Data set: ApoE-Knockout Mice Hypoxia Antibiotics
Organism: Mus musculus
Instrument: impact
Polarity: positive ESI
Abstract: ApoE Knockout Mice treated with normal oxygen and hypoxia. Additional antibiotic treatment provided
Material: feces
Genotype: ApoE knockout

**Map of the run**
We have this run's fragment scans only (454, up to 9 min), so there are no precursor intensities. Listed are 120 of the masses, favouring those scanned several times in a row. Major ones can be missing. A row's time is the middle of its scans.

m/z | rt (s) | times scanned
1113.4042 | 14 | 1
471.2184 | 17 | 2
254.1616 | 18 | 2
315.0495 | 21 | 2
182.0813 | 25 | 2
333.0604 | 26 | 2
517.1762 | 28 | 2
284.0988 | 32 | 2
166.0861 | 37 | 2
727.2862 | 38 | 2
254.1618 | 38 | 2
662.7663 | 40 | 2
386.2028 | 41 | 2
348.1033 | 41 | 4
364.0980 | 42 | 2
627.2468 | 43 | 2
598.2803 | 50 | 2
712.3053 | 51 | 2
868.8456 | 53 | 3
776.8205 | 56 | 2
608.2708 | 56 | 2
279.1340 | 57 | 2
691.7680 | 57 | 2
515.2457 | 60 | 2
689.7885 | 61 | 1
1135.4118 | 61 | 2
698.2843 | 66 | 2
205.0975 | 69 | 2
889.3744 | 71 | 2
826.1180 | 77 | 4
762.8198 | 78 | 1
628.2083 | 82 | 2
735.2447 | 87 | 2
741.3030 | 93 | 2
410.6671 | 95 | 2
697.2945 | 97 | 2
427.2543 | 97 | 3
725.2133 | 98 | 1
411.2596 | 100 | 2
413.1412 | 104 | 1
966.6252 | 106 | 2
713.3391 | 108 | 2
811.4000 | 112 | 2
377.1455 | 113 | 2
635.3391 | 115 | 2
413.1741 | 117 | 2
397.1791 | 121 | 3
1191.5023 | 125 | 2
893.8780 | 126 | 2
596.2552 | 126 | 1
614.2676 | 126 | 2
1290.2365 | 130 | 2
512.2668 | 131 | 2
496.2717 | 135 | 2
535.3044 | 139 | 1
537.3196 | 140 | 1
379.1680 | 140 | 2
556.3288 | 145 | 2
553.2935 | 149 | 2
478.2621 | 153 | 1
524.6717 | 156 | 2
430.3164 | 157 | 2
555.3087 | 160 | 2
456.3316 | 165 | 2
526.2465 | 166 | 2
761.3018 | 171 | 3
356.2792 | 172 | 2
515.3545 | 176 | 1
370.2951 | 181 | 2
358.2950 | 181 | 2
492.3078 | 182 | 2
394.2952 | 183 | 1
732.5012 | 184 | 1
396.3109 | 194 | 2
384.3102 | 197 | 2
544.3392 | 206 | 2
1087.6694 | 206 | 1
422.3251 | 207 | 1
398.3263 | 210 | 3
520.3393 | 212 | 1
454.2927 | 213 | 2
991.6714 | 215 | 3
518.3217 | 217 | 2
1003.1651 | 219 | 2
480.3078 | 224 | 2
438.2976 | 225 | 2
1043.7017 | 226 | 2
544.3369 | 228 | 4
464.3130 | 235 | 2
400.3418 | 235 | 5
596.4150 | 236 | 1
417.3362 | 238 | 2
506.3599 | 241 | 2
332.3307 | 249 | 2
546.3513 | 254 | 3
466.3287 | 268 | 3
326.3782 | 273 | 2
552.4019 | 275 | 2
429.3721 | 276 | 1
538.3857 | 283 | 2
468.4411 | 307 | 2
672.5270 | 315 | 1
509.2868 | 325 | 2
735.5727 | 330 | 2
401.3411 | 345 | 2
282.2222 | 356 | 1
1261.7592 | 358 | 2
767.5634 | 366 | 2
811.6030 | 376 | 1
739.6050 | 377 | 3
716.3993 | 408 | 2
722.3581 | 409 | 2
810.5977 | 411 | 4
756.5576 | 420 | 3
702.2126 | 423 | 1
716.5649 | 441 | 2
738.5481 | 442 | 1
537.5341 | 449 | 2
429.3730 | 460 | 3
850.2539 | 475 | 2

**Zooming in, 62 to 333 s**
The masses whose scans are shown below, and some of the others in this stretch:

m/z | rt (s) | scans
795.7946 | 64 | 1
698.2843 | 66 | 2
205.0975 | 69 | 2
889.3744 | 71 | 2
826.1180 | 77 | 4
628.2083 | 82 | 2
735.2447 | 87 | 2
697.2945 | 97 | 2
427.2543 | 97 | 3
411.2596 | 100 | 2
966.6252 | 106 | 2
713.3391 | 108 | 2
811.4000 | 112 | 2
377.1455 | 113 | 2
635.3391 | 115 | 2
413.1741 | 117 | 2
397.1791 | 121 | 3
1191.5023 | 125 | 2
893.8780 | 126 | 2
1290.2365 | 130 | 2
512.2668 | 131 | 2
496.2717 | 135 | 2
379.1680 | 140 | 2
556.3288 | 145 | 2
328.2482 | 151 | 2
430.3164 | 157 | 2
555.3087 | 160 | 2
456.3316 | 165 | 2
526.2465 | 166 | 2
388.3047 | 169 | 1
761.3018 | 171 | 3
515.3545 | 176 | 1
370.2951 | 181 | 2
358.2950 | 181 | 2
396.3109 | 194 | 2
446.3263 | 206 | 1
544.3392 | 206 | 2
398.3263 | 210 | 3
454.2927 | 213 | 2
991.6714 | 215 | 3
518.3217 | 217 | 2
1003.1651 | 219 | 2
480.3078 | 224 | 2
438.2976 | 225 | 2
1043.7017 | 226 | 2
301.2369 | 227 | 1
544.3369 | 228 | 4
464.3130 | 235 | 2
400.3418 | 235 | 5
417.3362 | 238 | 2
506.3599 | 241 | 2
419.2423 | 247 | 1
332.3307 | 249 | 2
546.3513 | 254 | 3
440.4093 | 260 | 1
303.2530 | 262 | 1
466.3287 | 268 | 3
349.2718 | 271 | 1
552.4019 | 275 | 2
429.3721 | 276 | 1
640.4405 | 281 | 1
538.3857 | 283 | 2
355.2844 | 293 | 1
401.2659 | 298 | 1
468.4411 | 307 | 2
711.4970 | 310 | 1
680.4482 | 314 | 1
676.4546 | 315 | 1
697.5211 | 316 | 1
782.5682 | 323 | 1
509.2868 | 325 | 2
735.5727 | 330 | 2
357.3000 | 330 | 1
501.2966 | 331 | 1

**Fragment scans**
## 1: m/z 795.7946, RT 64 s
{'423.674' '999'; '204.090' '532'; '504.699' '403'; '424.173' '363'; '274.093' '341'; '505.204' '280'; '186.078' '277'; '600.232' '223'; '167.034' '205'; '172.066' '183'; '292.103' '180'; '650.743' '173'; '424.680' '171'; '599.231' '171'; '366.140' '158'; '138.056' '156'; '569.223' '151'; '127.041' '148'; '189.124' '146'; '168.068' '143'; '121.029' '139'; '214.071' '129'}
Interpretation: No confident match or formula.

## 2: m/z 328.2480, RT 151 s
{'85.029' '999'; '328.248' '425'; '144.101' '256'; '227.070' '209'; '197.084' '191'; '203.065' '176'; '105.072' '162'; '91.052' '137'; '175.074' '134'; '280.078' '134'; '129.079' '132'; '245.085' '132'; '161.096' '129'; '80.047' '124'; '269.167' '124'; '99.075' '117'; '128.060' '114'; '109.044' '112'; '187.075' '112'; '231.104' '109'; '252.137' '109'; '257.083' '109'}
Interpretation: Ion formula probably C18H34NO4+. Much of the strong signal is not assigned to this ion.

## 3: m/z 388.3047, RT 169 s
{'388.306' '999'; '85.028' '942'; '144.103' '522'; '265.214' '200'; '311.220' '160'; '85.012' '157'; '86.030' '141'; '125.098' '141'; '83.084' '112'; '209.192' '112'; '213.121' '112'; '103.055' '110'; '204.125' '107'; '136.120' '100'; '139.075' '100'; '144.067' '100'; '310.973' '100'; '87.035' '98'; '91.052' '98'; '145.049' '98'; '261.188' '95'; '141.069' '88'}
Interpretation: [M+H]+ of CAR 14:0;O, C21H41NO5 (rule-based lipid annotation).
Assigned peaks: 83.084 C6H11+; 85.028 C4H5O2+; 103.055 C8H7+; 139.075 C8H11O2+; 141.069 C11H9+; 144.103 C7H14NO2+; 145.049 C6H9O4+; 204.125 C9H18NO4+; 209.192 C14H25O+; 311.220 C18H31O4+; 388.306 C21H42NO5+ (precursor)

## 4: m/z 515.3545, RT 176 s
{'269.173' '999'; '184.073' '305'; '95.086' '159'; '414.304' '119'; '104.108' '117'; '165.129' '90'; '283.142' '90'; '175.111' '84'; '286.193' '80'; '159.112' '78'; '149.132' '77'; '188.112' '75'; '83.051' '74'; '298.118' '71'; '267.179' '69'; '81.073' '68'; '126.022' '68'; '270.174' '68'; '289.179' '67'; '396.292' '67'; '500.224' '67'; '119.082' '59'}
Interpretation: Fragments with one fitting formula: 104.108 C5H14NO+, 95.086 C7H11+, 83.051 C5H7O+.

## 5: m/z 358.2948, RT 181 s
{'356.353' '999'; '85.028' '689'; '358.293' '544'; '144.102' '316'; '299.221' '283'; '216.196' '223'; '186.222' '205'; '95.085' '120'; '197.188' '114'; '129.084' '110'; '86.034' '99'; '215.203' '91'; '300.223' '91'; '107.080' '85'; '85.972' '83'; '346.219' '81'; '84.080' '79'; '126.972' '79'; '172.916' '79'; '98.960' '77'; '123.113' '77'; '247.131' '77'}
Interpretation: acylcarnitine; CAR 13:0; C20H39NO4; [M+H]+.
Assigned peaks: 84.080 C5H10N+; 85.028 C4H5O2+; 95.085 C7H11+; 144.102 C7H14NO2+; 186.222 C12H28N+; 216.196 C12H26NO2+; 299.221 C17H31O4+; 358.293 C20H40NO4+ (precursor)

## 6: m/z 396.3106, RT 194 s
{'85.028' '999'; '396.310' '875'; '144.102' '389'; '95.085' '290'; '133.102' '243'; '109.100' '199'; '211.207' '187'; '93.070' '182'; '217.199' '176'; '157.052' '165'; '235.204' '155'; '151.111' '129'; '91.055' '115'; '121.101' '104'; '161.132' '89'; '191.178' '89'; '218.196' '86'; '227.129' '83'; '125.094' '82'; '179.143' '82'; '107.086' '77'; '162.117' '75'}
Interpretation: C23H42NO4+; most likely C23H42NO4 as [M]+. No structure assigned. Class: Fatty Acyls.
Assigned peaks: 85.028 C4H5O2+; 91.055 C7H7+; 93.070 C7H9+; 95.085 C7H11+; 107.086 C8H11+; 109.100 C8H13+; 121.101 C9H13+; 133.102 C10H13+; 144.102 C7H14NO2+; 151.111 C10H15O+; 161.132 C12H17+; 179.143 C12H19O+; 191.178 C14H23+; 211.207 C14H27O+; 227.129 C12H19O4+; 235.204 C16H27O+; 396.310 C23H42NO4+ (precursor)

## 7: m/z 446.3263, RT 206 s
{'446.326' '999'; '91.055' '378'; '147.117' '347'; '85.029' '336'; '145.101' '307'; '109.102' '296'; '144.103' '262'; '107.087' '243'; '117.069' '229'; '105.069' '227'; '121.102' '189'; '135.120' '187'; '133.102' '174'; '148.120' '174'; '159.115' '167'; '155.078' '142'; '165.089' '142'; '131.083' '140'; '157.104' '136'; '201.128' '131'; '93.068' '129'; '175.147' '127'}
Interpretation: Composition C27H44NO4+; not identified further.
Assigned peaks: 85.029 C4H5O2+; 91.055 C7H7+; 105.069 C8H9+; 107.087 C8H11+; 109.102 C8H13+; 117.069 C9H9+; 121.102 C9H13+; 133.102 C10H13+; 144.103 C7H14NO2+; 145.101 C11H13+; 147.117 C11H15+; 159.115 C12H15+; 175.147 C13H19+; 201.128 C14H17O+; 446.326 C27H44NO4+ (precursor)

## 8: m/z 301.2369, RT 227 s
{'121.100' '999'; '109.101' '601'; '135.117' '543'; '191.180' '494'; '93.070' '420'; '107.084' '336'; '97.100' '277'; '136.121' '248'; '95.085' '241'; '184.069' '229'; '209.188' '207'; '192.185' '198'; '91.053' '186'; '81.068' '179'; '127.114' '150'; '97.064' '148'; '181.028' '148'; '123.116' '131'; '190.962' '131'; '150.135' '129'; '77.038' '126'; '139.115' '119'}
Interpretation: Tentatively the lipid MG 14:1 (C17H32O4, [M+H]+).
Assigned peaks: 77.038 C6H5+; 91.053 C7H7+; 93.070 C7H9+; 95.085 C7H11+; 97.064 C6H9O+; 97.100 C7H13+; 107.084 C8H11+; 109.101 C8H13+; 121.100 C9H13+; 123.116 C9H15+; 135.117 C10H15+; 191.180 C14H23+; 209.188 C14H25O+

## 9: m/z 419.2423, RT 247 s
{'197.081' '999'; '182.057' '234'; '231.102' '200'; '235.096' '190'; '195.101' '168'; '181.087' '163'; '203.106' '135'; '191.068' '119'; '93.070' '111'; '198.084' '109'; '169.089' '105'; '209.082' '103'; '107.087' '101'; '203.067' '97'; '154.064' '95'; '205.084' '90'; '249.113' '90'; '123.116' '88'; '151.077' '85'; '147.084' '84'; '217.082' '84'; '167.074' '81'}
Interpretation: Composition C24H35O6+; not identified further. Class: Prenol lipids.
Assigned peaks: 93.070 C7H9+; 107.087 C8H11+; 123.116 C9H15+; 151.077 C9H11O2+; 181.087 C10H13O3+; 195.101 C11H15O3+; 197.081 C10H13O4+; 203.106 C13H15O2+; 205.084 C12H13O3+; 209.082 C11H13O4+; 231.102 C14H15O3+; 235.096 C13H15O4+; 249.113 C14H17O4+

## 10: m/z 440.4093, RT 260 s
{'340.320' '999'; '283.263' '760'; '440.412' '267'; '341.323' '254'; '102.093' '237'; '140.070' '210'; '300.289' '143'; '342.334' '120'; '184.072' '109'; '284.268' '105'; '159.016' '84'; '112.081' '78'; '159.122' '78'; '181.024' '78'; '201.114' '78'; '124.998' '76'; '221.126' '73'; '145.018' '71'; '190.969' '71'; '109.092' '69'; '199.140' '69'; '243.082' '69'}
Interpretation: Ion formula probably C27H54NO3+.
Assigned peaks: 102.093 C5H12NO+; 140.070 C7H10NO2+; 283.263 C18H35O2+; 300.289 C18H38NO2+; 340.320 C21H42NO2+; 342.334 C21H44NO2+; 440.412 C27H54NO3+ (precursor)

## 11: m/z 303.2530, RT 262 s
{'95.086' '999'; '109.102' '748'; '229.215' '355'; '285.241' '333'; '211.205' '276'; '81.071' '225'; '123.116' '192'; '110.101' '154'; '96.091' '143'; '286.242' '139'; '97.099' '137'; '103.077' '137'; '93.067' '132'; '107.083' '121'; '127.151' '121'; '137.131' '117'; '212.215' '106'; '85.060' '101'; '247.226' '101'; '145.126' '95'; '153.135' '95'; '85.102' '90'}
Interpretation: C17H35O4+; most likely C17H34O4 as [M+H]+. No structure assigned. Class: Glycerolipids.
Assigned peaks: 81.071 C6H9+; 85.102 C6H13+; 95.086 C7H11+; 103.077 C5H11O2+; 109.102 C8H13+; 123.116 C9H15+; 137.131 C10H17+; 211.205 C14H27O+; 229.215 C14H29O2+; 247.226 C14H31O3+; 285.241 C17H33O3+

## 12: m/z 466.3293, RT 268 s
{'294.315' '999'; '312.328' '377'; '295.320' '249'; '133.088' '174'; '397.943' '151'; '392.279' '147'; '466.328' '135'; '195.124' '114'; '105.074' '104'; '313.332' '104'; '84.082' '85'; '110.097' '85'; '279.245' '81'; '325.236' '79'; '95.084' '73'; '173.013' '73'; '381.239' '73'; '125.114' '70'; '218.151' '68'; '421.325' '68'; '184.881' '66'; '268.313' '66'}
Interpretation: Tentatively the lipid LPE O-18:1 (C23H48NO6P, [M+H]+).
Assigned peaks: 84.082 C5H10N+; 95.084 C7H11+; 110.097 C7H12N+; 294.315 C20H40N+; 312.328 C20H42NO+; 381.239 C18H38O6P+; 466.328 C23H49NO6P+ (precursor)

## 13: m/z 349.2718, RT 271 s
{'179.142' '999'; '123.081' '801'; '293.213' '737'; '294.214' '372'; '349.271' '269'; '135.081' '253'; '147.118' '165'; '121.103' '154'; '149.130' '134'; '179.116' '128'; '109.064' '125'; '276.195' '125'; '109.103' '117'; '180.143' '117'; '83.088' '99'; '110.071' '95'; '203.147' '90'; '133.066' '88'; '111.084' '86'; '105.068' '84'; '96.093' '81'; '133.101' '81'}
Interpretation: Ion formula probably C22H37O3+.
Structure candidates for C22H36O3 [M+H]+, most likely first: 15% CCCC=Cc1oc(CCCCCCCCCCC(=O)O)c(C)c1C; 7% 12,15-Epoxy-13,14-dimethyleicosa-10,12,14-trienoic acid, CCCCCc1oc(C=CCCCCCCCCC(=O)O)c(C)c1C; 4% CC(C)C1CC2OC(C)(C)OC2CC1(C)CCC1(C)C=CC(=O)CC1; 74% none of these
Assigned peaks: 109.064 C7H9O+; 123.081 C8H11O+; 133.066 C9H9O+; 133.101 C10H13+; 135.081 C9H11O+; 147.118 C11H15+; 179.142 C12H19O+; 293.213 C18H29O3+; 349.271 C22H37O3+ (precursor)

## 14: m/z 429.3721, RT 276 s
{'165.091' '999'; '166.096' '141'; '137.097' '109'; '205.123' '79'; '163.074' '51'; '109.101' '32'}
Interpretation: C29H49O2+; most likely C29H48O2 as [M+H]+. No structure assigned. Class: Prenol lipids.
Structure candidates for C29H48O2 [M+H]+, most likely first: 19% Cc1c(C)c2c(c(C)c1O)CCC(C)(C=CCC(C)CCCC(C)CCCC(C)C)O2; 5% Cc1c(C)c2c(c(C)c1O)CCC(C)(CCCC(C)CCCC(C)CCC1CC1C)O2; 4% C=C(C)C(CCC(C)CCCC(C)C)CCC1(C)CCc2c(C)c(O)c(C)c(C)c2O1; 3% CCCCCCCCCCCCCC=CCC1(C)CCc2c(C)c(O)c(C)c(C)c2O1; 69% none of these
Assigned peaks: 137.097 C9H13O+; 163.074 C10H11O2+; 165.091 C10H13O2+; 205.123 C13H17O2+

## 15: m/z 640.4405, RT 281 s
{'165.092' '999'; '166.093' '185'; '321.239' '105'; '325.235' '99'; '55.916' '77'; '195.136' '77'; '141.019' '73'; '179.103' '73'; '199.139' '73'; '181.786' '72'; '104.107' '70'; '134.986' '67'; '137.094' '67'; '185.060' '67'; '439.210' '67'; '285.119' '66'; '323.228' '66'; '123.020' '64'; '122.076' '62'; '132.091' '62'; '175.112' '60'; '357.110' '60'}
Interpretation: Ion formula probably C35H62NO9+.
Assigned peaks: 141.019 C6H5O4+; 165.092 C10H13O2+; 175.112 C12H15O+; 185.060 C12H9O2+; 285.119 C10H21O9+; 325.235 C19H33O4+

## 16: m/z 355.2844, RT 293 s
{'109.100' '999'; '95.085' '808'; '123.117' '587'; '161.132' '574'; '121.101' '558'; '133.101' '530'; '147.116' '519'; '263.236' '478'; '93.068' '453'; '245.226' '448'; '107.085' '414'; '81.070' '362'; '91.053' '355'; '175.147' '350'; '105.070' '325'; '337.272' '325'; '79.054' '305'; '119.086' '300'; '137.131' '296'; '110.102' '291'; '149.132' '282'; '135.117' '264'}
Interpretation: C21H39O4+; most likely C21H38O4 as [M+H]+. No structure assigned. Class: Fatty Acyls.
Assigned peaks: 79.054 C6H7+; 81.070 C6H9+; 91.053 C7H7+; 95.085 C7H11+; 105.070 C8H9+; 107.085 C8H11+; 109.100 C8H13+; 119.086 C9H11+; 121.101 C9H13+; 123.117 C9H15+; 133.101 C10H13+; 135.117 C10H15+; 137.131 C10H17+; 147.116 C11H15+; 149.132 C11H17+; 161.132 C12H17+; 175.147 C13H19+; 245.226 C18H29+; 263.236 C18H31O+; 337.272 C21H37O3+

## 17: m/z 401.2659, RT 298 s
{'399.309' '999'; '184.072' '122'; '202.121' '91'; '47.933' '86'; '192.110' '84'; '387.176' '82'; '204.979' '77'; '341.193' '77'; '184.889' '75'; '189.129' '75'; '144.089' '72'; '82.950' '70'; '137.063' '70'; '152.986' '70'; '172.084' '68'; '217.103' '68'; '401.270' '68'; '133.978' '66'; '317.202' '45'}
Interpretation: Composition C23H38NaO4+; not identified further. This ion alone may not settle the call. Much of the strong signal is not assigned to this ion.

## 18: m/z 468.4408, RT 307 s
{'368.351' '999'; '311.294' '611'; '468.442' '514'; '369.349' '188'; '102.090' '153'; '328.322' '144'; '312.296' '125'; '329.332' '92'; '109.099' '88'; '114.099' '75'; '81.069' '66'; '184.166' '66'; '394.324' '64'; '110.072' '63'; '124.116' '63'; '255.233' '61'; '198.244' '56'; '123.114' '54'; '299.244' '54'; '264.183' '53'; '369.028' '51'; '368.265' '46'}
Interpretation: [M+H]+ of C29H57NO3; a weak lead is CCCCCCCCCCCCCCCCCC(=O)OCCN1C(C)(C)CC(O)CC1(C)C or something close to it. Class: Fatty Acyls.
Structure candidates for C29H57NO3 [M+H]+, most likely first: 36% CCCCCCCCCCCCCCCCCC(=O)OCCN1C(C)(C)CC(O)CC1(C)C; 64% none of these
Assigned peaks: 81.069 C6H9+; 102.090 C5H12NO+; 255.233 C16H31O2+; 311.294 C20H39O2+; 328.322 C20H42NO2+; 368.351 C23H46NO2+; 369.349 C27H45+; 468.442 C29H58NO3+ (precursor)

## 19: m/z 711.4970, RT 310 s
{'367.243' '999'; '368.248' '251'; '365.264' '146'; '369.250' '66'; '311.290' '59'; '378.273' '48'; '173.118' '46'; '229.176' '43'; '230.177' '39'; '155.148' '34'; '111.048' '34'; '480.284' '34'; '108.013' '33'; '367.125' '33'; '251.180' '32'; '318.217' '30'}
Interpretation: Ion formula probably C38H73NaO8P+. This ion alone may not settle the call.

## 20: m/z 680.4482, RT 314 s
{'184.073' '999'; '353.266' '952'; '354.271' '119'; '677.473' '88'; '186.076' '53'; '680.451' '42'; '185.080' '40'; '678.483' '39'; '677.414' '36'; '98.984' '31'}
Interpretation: C34H67NO10P+; most likely C34H66NO10P as [M+H]+. No structure assigned. Class: Glycerophospholipids.
Assigned peaks: 184.073 C5H15NO4P+; 353.266 C21H37O4+; 680.451 C34H67NO10P+ (precursor)

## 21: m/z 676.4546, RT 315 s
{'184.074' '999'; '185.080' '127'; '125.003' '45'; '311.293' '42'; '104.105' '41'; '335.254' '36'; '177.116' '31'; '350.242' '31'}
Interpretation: C35H67NO9P+; most likely C35H66NO9P as [M+H]+. No structure assigned. Class: Glycerophospholipids.
Assigned peaks: 184.074 C5H15NO4P+; 311.293 C20H39O2+

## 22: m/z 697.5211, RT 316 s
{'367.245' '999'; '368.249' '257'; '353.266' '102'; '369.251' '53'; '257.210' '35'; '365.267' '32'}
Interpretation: Ion formula probably C37H75N2NaO6P+. This ion alone may not settle the call.

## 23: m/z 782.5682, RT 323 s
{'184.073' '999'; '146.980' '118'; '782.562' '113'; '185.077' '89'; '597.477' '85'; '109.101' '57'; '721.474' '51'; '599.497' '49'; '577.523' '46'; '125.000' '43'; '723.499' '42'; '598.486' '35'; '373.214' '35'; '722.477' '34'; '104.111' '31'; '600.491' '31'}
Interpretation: Ion formula probably C44H81NO8P+. Class: Glycerophospholipids.
Assigned peaks: 109.101 C8H13+; 125.000 C2H6O4P+; 184.073 C5H15NO4P+; 577.523 C37H69O4+; 723.499 C41H72O8P+; 782.562 C44H81NO8P+ (precursor)

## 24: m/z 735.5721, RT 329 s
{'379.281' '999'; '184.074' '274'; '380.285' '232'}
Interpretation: Composition C42H80NaO8+; not identified further. Class: Glycerolipids.

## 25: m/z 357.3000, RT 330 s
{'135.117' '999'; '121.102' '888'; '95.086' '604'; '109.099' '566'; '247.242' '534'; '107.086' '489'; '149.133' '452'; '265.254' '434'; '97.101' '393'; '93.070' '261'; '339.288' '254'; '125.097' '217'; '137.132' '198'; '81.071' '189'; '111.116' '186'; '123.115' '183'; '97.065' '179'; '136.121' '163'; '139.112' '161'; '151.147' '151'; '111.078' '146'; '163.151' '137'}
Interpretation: Lipid MG 18:1 (C21H40O4, [M+H]+), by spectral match. Compound class: monoacylglycerol.
Assigned peaks: 81.071 C6H9+; 93.070 C7H9+; 95.086 C7H11+; 97.065 C6H9O+; 97.101 C7H13+; 107.086 C8H11+; 111.116 C8H15+; 121.102 C9H13+; 125.097 C8H13O+; 135.117 C10H15+; 137.132 C10H17+; 139.112 C9H15O+; 149.133 C11H17+; 151.147 C11H19+; 247.242 C18H31+; 265.254 C18H33O+; 339.288 C21H39O3+

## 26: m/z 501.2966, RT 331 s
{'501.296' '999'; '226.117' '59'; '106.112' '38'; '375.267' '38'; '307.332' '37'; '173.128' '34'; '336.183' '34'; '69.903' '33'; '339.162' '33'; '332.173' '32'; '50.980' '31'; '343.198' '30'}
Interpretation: Ion formula probably C31H42NaO4+. This ion alone may not settle the call.

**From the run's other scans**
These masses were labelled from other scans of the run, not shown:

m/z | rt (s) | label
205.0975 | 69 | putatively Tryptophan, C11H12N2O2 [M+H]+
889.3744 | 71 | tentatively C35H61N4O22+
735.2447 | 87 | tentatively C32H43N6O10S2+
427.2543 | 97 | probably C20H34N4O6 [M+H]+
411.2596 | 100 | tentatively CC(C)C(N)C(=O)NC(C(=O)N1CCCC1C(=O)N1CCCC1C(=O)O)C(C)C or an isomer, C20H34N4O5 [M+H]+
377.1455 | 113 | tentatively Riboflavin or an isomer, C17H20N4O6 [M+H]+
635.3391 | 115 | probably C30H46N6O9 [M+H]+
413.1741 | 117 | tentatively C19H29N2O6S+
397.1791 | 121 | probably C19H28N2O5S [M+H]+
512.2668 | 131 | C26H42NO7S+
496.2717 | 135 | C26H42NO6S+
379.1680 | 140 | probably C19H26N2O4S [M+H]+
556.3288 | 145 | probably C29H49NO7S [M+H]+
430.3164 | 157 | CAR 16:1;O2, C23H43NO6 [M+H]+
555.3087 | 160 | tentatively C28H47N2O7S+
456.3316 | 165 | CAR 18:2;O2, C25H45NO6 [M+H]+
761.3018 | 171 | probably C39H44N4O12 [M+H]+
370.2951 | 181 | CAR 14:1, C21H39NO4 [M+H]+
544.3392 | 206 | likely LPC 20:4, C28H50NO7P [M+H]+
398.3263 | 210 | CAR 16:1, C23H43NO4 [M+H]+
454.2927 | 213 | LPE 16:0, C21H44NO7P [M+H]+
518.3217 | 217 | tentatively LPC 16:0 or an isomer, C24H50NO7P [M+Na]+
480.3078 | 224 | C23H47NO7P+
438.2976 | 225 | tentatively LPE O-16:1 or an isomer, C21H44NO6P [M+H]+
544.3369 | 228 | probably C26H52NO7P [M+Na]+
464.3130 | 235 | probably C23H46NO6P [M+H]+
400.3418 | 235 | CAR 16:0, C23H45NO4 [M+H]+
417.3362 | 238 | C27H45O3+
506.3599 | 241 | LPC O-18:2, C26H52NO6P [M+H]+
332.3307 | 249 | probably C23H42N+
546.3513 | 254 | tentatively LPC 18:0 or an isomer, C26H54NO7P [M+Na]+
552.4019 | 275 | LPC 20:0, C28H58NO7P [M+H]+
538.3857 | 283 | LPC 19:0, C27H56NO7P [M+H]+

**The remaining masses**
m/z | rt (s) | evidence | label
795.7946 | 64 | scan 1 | unlabelled
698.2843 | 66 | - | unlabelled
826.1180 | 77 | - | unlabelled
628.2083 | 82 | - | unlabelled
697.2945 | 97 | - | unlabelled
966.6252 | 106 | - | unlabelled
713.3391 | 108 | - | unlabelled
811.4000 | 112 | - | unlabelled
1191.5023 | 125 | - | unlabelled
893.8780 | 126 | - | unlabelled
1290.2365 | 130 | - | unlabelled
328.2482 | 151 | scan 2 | tentatively C18H34NO4+ (the spectrum may be mixed)
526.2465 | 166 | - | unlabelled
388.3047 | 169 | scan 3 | CAR 14:0;O, C21H41NO5 [M+H]+
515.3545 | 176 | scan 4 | unlabelled
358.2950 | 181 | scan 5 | CAR 13:0, C20H39NO4 [M+H]+
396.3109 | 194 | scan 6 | probably C23H42NO4 [M]+
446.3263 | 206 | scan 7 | C27H44NO4+
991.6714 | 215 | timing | probably [2M+H]+ of the molecule that gives 518.3217 (tentatively LPC 16:0 or an isomer)
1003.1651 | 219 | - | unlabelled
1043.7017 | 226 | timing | probably [2M+H]+ of the molecule that gives 544.3369 (C26H52NO7P)
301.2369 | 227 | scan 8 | tentatively MG 14:1, C17H32O4 [M+H]+
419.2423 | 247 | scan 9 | C24H35O6+
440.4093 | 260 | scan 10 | tentatively C27H54NO3+
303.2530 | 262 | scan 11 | probably C17H34O4 [M+H]+
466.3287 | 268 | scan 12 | tentatively LPE O-18:1, C23H48NO6P [M+H]+
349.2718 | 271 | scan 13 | tentatively C22H37O3+
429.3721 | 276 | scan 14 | probably C29H48O2 [M+H]+
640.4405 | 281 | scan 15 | tentatively C35H62NO9+
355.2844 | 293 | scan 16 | probably C21H38O4 [M+H]+
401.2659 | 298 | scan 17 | probably C23H38NaO4+ (the spectrum may be mixed)
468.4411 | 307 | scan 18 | tentatively CCCCCCCCCCCCCCCCCC(=O)OCCN1C(C)(C)CC(O)CC1(C)C or an isomer, C29H57NO3 [M+H]+, usually a lab contaminant
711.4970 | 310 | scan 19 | tentatively C38H73NaO8P+
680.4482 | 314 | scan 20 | probably C34H66NO10P [M+H]+
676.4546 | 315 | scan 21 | probably C35H66NO9P [M+H]+
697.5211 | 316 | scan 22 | tentatively C37H75N2NaO6P+
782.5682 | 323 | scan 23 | tentatively C44H81NO8P+
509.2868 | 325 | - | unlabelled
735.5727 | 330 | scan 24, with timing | probably [2M+Na]+ of the molecule that gives 357.3000 (putatively MG 18:1)
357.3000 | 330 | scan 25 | putatively MG 18:1, C21H40O4 [M+H]+
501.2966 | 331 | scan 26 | tentatively C31H42NaO4+

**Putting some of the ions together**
- At 217 s, 2 masses probably come from one molecule, tentatively LPC 16:0 or an isomer (C24H50NO7P): 518.3217 [M+Na]+ and 991.6714 [2M+H]+.
- At 228 s, 2 masses probably come from one molecule, C26H52NO7P: 544.3369 [M+Na]+ and 1043.7017 [2M+H]+.
- At 330 s, 2 masses probably come from one molecule, putatively MG 18:1 (C21H40O4): 357.3000 [M+H]+ and 735.5727 [2M+Na]+.